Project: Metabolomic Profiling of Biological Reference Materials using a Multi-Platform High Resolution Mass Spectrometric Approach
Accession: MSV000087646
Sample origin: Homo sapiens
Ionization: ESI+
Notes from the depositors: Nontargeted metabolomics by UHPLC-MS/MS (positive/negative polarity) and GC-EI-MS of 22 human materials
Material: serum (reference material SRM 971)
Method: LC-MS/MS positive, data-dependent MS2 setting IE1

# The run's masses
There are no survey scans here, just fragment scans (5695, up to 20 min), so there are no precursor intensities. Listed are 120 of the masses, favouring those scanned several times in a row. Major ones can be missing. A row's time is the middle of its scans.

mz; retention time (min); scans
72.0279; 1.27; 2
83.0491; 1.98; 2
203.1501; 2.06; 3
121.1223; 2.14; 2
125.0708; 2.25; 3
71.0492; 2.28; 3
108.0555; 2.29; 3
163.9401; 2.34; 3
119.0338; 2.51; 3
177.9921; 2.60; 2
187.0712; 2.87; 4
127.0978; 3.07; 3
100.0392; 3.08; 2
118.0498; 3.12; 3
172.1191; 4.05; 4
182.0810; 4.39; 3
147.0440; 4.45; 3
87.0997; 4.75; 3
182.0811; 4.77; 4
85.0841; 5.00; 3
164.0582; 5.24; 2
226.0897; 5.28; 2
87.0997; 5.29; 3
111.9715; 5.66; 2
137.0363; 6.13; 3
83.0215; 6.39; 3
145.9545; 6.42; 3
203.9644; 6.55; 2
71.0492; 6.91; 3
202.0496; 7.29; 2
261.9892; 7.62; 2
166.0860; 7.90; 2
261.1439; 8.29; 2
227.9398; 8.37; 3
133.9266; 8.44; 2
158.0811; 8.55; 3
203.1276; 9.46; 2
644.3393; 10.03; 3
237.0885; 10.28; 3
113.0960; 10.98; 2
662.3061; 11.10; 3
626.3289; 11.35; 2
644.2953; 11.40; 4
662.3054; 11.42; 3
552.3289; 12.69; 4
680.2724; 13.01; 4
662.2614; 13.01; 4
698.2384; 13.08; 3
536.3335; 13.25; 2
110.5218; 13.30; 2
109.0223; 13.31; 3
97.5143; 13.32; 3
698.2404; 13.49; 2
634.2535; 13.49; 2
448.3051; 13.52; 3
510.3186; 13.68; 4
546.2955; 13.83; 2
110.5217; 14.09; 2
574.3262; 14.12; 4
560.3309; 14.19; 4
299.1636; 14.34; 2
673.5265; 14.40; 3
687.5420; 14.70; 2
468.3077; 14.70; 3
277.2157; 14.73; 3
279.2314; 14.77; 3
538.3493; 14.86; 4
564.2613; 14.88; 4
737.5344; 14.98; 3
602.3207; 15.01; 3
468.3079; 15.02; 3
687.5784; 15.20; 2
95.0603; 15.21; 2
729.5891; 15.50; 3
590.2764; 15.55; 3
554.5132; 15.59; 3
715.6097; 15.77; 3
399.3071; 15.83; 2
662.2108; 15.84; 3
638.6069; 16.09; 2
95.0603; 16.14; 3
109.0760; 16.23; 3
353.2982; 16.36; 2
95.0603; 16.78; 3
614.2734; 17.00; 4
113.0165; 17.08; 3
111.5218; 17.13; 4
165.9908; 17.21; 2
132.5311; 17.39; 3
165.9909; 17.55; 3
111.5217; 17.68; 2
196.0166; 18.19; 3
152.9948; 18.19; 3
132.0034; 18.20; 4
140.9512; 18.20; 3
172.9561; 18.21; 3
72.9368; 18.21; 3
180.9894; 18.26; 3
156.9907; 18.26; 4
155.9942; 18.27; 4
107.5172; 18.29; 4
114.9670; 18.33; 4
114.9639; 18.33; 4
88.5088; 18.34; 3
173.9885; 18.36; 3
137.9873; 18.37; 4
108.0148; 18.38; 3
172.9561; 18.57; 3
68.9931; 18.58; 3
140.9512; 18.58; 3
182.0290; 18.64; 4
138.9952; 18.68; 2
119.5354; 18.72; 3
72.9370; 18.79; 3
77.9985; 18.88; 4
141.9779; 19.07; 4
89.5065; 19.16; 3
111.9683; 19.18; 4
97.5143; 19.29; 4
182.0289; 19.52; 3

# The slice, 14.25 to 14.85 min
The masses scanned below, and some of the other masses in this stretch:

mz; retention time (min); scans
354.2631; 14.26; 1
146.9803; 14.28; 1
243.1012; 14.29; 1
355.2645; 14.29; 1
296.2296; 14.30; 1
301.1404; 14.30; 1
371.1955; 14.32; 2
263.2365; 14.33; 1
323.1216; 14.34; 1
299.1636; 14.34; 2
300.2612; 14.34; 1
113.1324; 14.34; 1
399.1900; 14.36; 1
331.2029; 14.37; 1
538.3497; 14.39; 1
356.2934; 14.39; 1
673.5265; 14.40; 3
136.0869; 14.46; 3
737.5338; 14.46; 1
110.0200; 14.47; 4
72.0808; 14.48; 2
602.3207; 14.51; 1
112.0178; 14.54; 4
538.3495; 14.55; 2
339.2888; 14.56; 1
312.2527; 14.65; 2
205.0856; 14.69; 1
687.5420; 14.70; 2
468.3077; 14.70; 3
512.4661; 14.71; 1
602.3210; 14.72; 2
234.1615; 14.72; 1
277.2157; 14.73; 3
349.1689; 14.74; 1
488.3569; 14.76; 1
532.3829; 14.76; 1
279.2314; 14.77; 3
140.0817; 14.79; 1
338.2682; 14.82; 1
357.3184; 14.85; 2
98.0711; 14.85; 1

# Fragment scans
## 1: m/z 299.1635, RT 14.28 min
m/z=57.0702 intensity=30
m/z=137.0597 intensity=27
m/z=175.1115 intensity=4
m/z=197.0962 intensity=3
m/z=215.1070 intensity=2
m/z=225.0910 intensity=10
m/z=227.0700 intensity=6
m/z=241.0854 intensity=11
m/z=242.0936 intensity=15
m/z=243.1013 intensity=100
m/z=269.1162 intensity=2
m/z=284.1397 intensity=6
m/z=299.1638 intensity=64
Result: Fragments: 243.1013 C15H15O3+, 241.0854 C15H13O3+, 137.0597 C8H9O2+, 57.0702 C4H9+. The ion is C19H23O3+. (p = 0.99)

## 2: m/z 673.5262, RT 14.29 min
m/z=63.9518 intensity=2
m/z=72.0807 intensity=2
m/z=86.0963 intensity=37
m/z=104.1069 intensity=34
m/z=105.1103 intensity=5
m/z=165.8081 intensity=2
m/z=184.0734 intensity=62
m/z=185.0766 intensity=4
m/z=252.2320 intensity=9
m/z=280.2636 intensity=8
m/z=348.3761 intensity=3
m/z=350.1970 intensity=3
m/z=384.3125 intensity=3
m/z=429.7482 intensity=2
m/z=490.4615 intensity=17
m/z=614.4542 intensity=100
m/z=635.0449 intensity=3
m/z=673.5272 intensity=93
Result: Fragment formulas: 614.4542 C34H65NO6P+, 490.4615 C32H60NO2+, 252.2320 C16H30NO+, 184.0734 C5H15NO4P+, 104.1069 C5H14NO+, 86.0963 C5H12N+. [M+H]+ of SM 32:2;O2, C37H73N2O6P. (p = 0.92)

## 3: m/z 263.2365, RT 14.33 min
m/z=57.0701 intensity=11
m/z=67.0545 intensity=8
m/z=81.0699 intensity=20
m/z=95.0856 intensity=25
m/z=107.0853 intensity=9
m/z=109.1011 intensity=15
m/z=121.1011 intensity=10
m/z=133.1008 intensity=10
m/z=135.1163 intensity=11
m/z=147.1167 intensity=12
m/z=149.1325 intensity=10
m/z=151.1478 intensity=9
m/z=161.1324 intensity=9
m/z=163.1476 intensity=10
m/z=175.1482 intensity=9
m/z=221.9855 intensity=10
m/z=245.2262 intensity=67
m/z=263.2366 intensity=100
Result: Mass differences fit H2O to 245.2262. Assigned ions: 245.2262 C18H29+, 147.1167 C11H15+, 135.1163 C10H15+, 109.1011 C8H13+, 95.0856 C7H11+, 81.0699 C6H9+. Tentatively the lipid FA 18:2 (C18H32O2, [M+H-H2O]+). (p = 0.67)

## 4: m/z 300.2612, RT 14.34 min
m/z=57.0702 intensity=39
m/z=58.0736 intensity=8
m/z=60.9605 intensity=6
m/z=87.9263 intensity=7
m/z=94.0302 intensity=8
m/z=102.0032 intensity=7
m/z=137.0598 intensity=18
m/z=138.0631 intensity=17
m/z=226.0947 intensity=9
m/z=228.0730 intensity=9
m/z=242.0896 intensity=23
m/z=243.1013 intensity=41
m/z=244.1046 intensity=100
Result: Small ions: 57.0702 C4H9+.

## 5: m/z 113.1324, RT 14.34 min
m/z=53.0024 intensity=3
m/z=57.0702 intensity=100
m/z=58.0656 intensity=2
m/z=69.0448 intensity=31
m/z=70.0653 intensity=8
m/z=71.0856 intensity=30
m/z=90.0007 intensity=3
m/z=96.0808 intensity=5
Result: Fragments: 71.0856 C5H11+, 57.0702 C4H9+. The ion is C8H17+. (p = 0.98)

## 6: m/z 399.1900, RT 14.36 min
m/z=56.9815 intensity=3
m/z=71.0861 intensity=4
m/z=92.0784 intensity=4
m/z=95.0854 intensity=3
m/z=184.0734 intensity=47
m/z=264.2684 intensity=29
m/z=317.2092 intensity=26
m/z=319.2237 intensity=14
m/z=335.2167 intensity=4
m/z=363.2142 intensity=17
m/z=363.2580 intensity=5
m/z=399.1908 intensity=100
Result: Mass differences fit HCl to 363.2142, HPO3 to 319.2237. Small ions: 95.0854 C7H11+.

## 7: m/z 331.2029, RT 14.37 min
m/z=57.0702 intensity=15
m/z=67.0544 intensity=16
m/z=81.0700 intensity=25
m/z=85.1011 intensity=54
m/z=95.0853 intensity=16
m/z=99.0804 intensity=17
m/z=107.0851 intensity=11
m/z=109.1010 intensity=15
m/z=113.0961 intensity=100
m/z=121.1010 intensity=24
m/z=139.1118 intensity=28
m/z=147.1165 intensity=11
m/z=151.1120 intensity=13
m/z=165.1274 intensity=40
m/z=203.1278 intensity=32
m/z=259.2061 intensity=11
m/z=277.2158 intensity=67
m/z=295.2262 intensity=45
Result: Mass differences fit HCl to 295.2262. Small ions: 165.1274 C11H17O+, 139.1118 C9H15O+, 113.0961 C7H13O+, 85.1011 C6H13+, 81.0700 C6H9+. Formula candidates: C19H32KO2+, score 0.13.

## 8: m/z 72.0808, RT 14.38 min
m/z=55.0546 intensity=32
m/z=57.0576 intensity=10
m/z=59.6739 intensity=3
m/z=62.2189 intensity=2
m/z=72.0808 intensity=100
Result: Mass differences fit NH3 to 55.0546. The ion is C4H10N+. (p = 1.00)

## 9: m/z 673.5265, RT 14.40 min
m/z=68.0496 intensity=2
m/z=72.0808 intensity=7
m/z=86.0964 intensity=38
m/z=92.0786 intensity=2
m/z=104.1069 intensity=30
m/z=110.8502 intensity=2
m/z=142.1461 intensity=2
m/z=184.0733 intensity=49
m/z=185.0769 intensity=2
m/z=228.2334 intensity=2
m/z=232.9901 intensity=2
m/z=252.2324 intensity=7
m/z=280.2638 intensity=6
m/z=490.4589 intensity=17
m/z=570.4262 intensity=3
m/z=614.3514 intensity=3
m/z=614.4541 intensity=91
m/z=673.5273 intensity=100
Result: Fragments: 614.4541 C34H65NO6P+, 252.2324 C16H30NO+, 184.0733 C5H15NO4P+, 104.1069 C5H14NO+, 86.0964 C5H12N+, 72.0808 C4H10N+. [M+H]+ of SM 32:2;O2, C37H73N2O6P. (p = 0.92)

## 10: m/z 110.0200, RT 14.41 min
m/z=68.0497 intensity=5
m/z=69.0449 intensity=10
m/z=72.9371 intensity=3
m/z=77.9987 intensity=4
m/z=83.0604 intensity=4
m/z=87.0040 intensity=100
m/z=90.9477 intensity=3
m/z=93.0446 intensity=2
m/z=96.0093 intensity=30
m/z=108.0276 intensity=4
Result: Reads as inorganic or metal-containing ion. This scan alone may not settle the call. (p = 0.90)

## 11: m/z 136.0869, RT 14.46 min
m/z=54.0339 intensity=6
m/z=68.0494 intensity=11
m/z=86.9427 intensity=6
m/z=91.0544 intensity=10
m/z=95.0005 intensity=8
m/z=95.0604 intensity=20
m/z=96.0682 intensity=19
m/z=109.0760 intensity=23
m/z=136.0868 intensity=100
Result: Assigned product ions: 109.0760 C6H9N2+, 95.0604 C5H7N2+, 68.0494 C4H6N+. The ion is C7H10N3+. (p = 1.00)

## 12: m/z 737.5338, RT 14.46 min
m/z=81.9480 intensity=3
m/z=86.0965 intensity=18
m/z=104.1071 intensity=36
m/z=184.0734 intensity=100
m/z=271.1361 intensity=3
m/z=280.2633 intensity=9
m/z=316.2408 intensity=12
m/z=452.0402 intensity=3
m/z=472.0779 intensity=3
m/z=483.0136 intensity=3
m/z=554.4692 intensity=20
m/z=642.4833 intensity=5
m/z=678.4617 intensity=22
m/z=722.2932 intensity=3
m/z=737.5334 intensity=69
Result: Mass differences fit C3H9N to 678.4617. Small ions: 104.1071 C5H14NO+, 86.0965 C5H12N+. Possible markers: 104.1071 (choline).

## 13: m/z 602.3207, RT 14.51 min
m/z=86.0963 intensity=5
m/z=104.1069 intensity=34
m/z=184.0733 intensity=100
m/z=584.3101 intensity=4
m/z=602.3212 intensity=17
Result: Small ions: 104.1069 C5H14NO+. Possible markers: 104.1069 (choline).

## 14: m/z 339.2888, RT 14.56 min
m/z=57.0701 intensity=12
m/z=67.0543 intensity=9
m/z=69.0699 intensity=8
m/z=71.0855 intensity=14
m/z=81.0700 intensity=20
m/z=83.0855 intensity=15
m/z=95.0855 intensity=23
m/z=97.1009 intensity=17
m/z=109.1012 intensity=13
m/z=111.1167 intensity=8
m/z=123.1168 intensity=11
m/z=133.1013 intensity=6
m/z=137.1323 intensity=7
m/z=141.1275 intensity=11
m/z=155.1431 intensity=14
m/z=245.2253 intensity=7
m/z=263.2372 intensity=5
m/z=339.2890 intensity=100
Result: Assigned product ions: 97.1009 C7H13+, 95.0855 C7H11+, 81.0700 C6H9+. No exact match. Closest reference: FA 18:1;O methyl ester ([M+H-H2O]+ 295.2632), shifted by +44.0262 (+C2H4O). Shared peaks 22, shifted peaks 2. That gives C21H39O3+. The link is tentative.

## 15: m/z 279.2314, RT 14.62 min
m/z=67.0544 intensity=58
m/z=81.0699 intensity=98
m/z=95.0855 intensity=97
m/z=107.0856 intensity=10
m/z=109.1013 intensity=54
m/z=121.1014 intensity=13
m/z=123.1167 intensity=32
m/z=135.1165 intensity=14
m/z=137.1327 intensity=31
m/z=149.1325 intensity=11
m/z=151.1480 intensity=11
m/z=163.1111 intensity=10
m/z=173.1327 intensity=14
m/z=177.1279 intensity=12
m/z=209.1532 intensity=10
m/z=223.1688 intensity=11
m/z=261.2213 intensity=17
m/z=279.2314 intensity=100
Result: The ion is C18H31O2+. (p = 1.00)

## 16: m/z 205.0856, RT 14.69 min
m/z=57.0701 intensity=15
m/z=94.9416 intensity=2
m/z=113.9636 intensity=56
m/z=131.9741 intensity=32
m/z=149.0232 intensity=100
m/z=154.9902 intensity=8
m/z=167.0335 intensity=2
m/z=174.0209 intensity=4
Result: Mass differences fit C4H8 to 149.0232. Fragments: 149.0232 C8H5O3+, 57.0701 C4H9+. [M+H-H2O]+ of C12H14O4, probably Monobutyl phthalate, CCCCOC(=O)c1ccccc1C(=O)O. (p = 0.74). Class: Benzene and substituted derivatives.
Chance of each structure for C12H14O4 [M+H-H2O]+:
  Monobutyl phthalate, CCCCOC(=O)c1ccccc1C(=O)O (0.74)
  something else (0.26)

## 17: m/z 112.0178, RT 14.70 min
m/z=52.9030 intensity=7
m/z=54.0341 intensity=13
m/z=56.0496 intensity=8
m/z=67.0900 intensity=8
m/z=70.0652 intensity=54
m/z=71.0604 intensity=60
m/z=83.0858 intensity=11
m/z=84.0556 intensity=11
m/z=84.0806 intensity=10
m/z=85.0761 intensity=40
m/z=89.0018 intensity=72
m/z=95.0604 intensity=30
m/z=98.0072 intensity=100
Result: No confident match or formula.

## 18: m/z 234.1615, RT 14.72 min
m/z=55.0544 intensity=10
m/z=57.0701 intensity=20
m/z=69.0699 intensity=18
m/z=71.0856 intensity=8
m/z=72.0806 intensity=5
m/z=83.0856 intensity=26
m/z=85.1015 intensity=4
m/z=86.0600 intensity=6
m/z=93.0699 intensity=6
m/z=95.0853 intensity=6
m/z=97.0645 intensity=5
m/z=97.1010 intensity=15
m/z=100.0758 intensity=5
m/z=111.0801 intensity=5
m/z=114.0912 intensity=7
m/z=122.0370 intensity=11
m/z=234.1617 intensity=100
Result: Small ions: 97.1010 C7H13+, 83.0856 C6H11+, 69.0699 C5H9+, 57.0701 C4H9+, 55.0544 C4H7+. Formula candidates: C12H25ClNO+, score 0.10.

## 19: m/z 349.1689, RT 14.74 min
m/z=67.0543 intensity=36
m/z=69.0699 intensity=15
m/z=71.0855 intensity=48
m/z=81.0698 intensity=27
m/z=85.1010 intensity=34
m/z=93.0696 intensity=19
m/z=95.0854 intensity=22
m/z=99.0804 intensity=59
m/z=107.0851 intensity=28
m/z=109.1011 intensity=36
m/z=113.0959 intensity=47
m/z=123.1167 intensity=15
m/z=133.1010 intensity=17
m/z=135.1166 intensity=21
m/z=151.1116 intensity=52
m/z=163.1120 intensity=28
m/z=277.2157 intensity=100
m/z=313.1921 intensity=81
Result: Mass differences fit HCl to 313.1921. Small ions: 151.1116 C10H15O+, 113.0959 C7H13O+, 109.1011 C8H13+, 99.0804 C6H11O+, 71.0855 C5H11+.

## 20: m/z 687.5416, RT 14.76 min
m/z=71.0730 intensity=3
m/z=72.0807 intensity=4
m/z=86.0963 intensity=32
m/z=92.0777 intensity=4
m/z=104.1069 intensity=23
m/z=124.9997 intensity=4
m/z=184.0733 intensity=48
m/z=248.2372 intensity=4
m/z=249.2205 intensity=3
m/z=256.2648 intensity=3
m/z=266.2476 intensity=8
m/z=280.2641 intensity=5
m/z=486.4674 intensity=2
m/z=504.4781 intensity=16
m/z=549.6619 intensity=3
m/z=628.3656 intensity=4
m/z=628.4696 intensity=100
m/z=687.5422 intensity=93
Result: Mass differences fit C3H9N to 628.4696. Fragment formulas: 628.4696 C35H67NO6P+, 504.4781 C33H62NO2+, 266.2476 C17H32NO+, 184.0733 C5H15NO4P+, 104.1069 C5H14NO+, 86.0963 C5H12N+. Probably SM 33:2;O2, C38H75N2O6P, as [M+H]+. (p = 0.90)

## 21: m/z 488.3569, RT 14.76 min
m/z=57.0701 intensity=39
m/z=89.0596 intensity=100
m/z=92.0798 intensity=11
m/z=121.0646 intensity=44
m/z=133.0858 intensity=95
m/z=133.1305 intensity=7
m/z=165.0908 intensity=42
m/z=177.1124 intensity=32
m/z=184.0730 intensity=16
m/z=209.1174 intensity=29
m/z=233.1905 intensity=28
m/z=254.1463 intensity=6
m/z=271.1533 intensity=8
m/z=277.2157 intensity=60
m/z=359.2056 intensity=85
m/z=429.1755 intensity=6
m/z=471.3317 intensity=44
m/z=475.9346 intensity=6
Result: Mass differences fit NH3 to 471.3317. Fragments: 471.3317 C26H47O7+, 359.2056 C18H31O7+. [M+NH4]+ of C26H46O7, probably CC(C)(C)CC(C)(C)c1ccc(OCCOCCOCCOCCOCCOCCO)cc1. (p = 0.77). Class: Benzene and substituted derivatives.
Chance of each structure for C26H46O7 [M+NH4]+:
  CC(C)(C)CC(C)(C)c1ccc(OCCOCCOCCOCCOCCOCCO)cc1 (0.77)
  something else (0.23)

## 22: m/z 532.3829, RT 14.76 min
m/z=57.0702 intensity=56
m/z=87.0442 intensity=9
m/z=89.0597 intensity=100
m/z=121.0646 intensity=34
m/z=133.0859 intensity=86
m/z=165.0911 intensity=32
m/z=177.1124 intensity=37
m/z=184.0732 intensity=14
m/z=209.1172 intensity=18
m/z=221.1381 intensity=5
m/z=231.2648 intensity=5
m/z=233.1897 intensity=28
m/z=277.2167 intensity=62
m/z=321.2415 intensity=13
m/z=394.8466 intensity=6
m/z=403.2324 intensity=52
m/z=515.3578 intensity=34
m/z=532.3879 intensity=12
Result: Mass differences fit NH3 to 515.3578. Assigned product ions: 515.3578 C28H51O8+, 403.2324 C20H35O8+, 277.2167 C18H29O2+, 165.0911 C10H13O2+, 121.0646 C8H9O+, 57.0702 C4H9+. [M+NH4]+ of C28H50O8, probably CC(C)(C)CC(C)(C)c1ccc(OCCOCCOCCOCCOCCOCCOCCO)cc1. (p = 0.78). Class: Benzene and substituted derivatives.
Chance of each structure for C28H50O8 [M+NH4]+:
  CC(C)(C)CC(C)(C)c1ccc(OCCOCCOCCOCCOCCOCCOCCO)cc1 (0.78)
  something else (0.22)

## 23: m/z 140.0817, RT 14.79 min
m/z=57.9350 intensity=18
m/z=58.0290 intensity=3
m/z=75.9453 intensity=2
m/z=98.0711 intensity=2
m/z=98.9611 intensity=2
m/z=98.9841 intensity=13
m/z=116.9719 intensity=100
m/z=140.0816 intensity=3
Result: Ion formula probably C6H10N3O+. This scan alone may not settle the call. Some main peaks are unassigned, so the spectrum may be mixed.

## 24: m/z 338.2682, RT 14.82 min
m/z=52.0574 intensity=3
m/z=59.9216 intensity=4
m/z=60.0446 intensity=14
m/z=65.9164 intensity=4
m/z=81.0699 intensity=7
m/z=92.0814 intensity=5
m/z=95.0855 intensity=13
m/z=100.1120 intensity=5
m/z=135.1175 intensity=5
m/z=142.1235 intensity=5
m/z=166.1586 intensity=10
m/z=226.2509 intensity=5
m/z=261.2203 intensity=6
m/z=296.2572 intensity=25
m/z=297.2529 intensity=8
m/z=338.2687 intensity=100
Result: Mass differences fit C2H2O to 296.2572. Fragment formulas: 261.2203 C18H29O+, 166.1586 C11H20N+, 135.1175 C10H15+, 95.0855 C7H11+, 81.0699 C6H9+, 60.0446 C2H6NO+. The ion is C20H36NO3+. (p = 0.97)

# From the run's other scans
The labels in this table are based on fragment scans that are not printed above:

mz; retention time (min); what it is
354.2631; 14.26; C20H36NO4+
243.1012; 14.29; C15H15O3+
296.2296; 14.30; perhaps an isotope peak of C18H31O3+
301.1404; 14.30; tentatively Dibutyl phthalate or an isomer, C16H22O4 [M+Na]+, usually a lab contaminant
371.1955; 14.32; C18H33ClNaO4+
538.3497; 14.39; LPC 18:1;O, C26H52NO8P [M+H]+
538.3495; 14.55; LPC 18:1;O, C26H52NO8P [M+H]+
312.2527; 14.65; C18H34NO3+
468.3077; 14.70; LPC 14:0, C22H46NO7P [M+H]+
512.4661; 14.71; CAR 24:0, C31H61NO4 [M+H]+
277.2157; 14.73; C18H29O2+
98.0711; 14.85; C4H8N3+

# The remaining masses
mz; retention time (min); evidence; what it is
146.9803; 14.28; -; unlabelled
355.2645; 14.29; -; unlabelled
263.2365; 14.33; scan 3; tentatively FA 18:2, C18H32O2 [M+H-H2O]+
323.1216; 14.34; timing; probably [M+2Na-H]+ of the molecule that gives 301.1404 (tentatively Dibutyl phthalate or an isomer), usually a lab contaminant
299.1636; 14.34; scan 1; C19H23O3+
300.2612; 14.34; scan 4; unlabelled
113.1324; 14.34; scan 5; C8H17+
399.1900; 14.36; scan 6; unlabelled
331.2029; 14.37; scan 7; unlabelled
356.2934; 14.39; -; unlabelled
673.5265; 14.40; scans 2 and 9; SM 32:2;O2, C37H73N2O6P [M+H]+
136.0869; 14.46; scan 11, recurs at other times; C7H10N3+ (perhaps background, or a peak's tail)
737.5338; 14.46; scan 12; unlabelled
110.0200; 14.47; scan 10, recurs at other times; probably an inorganic or metal-containing ion (perhaps background, or a peak's tail)
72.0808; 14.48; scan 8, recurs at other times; C4H10N+ (perhaps background, or a peak's tail)
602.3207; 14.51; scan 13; unlabelled
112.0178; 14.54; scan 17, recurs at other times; unlabelled (perhaps background, or a peak's tail)
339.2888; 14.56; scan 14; C21H39O3+
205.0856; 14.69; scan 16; likely Monobutyl phthalate, C12H14O4 [M+H-H2O]+, usually a lab contaminant
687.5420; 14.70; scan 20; likely SM 33:2;O2, C38H75N2O6P [M+H]+
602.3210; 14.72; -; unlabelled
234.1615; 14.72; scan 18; unlabelled
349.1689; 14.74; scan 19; unlabelled
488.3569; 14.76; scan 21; likely CC(C)(C)CC(C)(C)c1ccc(OCCOCCOCCOCCOCCOCCO)cc1, C26H46O7 [M+NH4]+, usually a lab contaminant
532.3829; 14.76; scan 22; likely CC(C)(C)CC(C)(C)c1ccc(OCCOCCOCCOCCOCCOCCOCCO)cc1, C28H50O8 [M+NH4]+, usually a lab contaminant
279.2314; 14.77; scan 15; C18H31O2+
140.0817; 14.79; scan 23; tentatively C6H10N3O+ (the spectrum may be mixed)
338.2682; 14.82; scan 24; C20H36NO3+
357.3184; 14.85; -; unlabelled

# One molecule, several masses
- At 14.30 min, 2 masses probably come from one molecule, tentatively Dibutyl phthalate or an isomer (C16H22O4), usually a lab contaminant: 301.1404 [M+Na]+ and 323.1216 [M+2Na-H]+.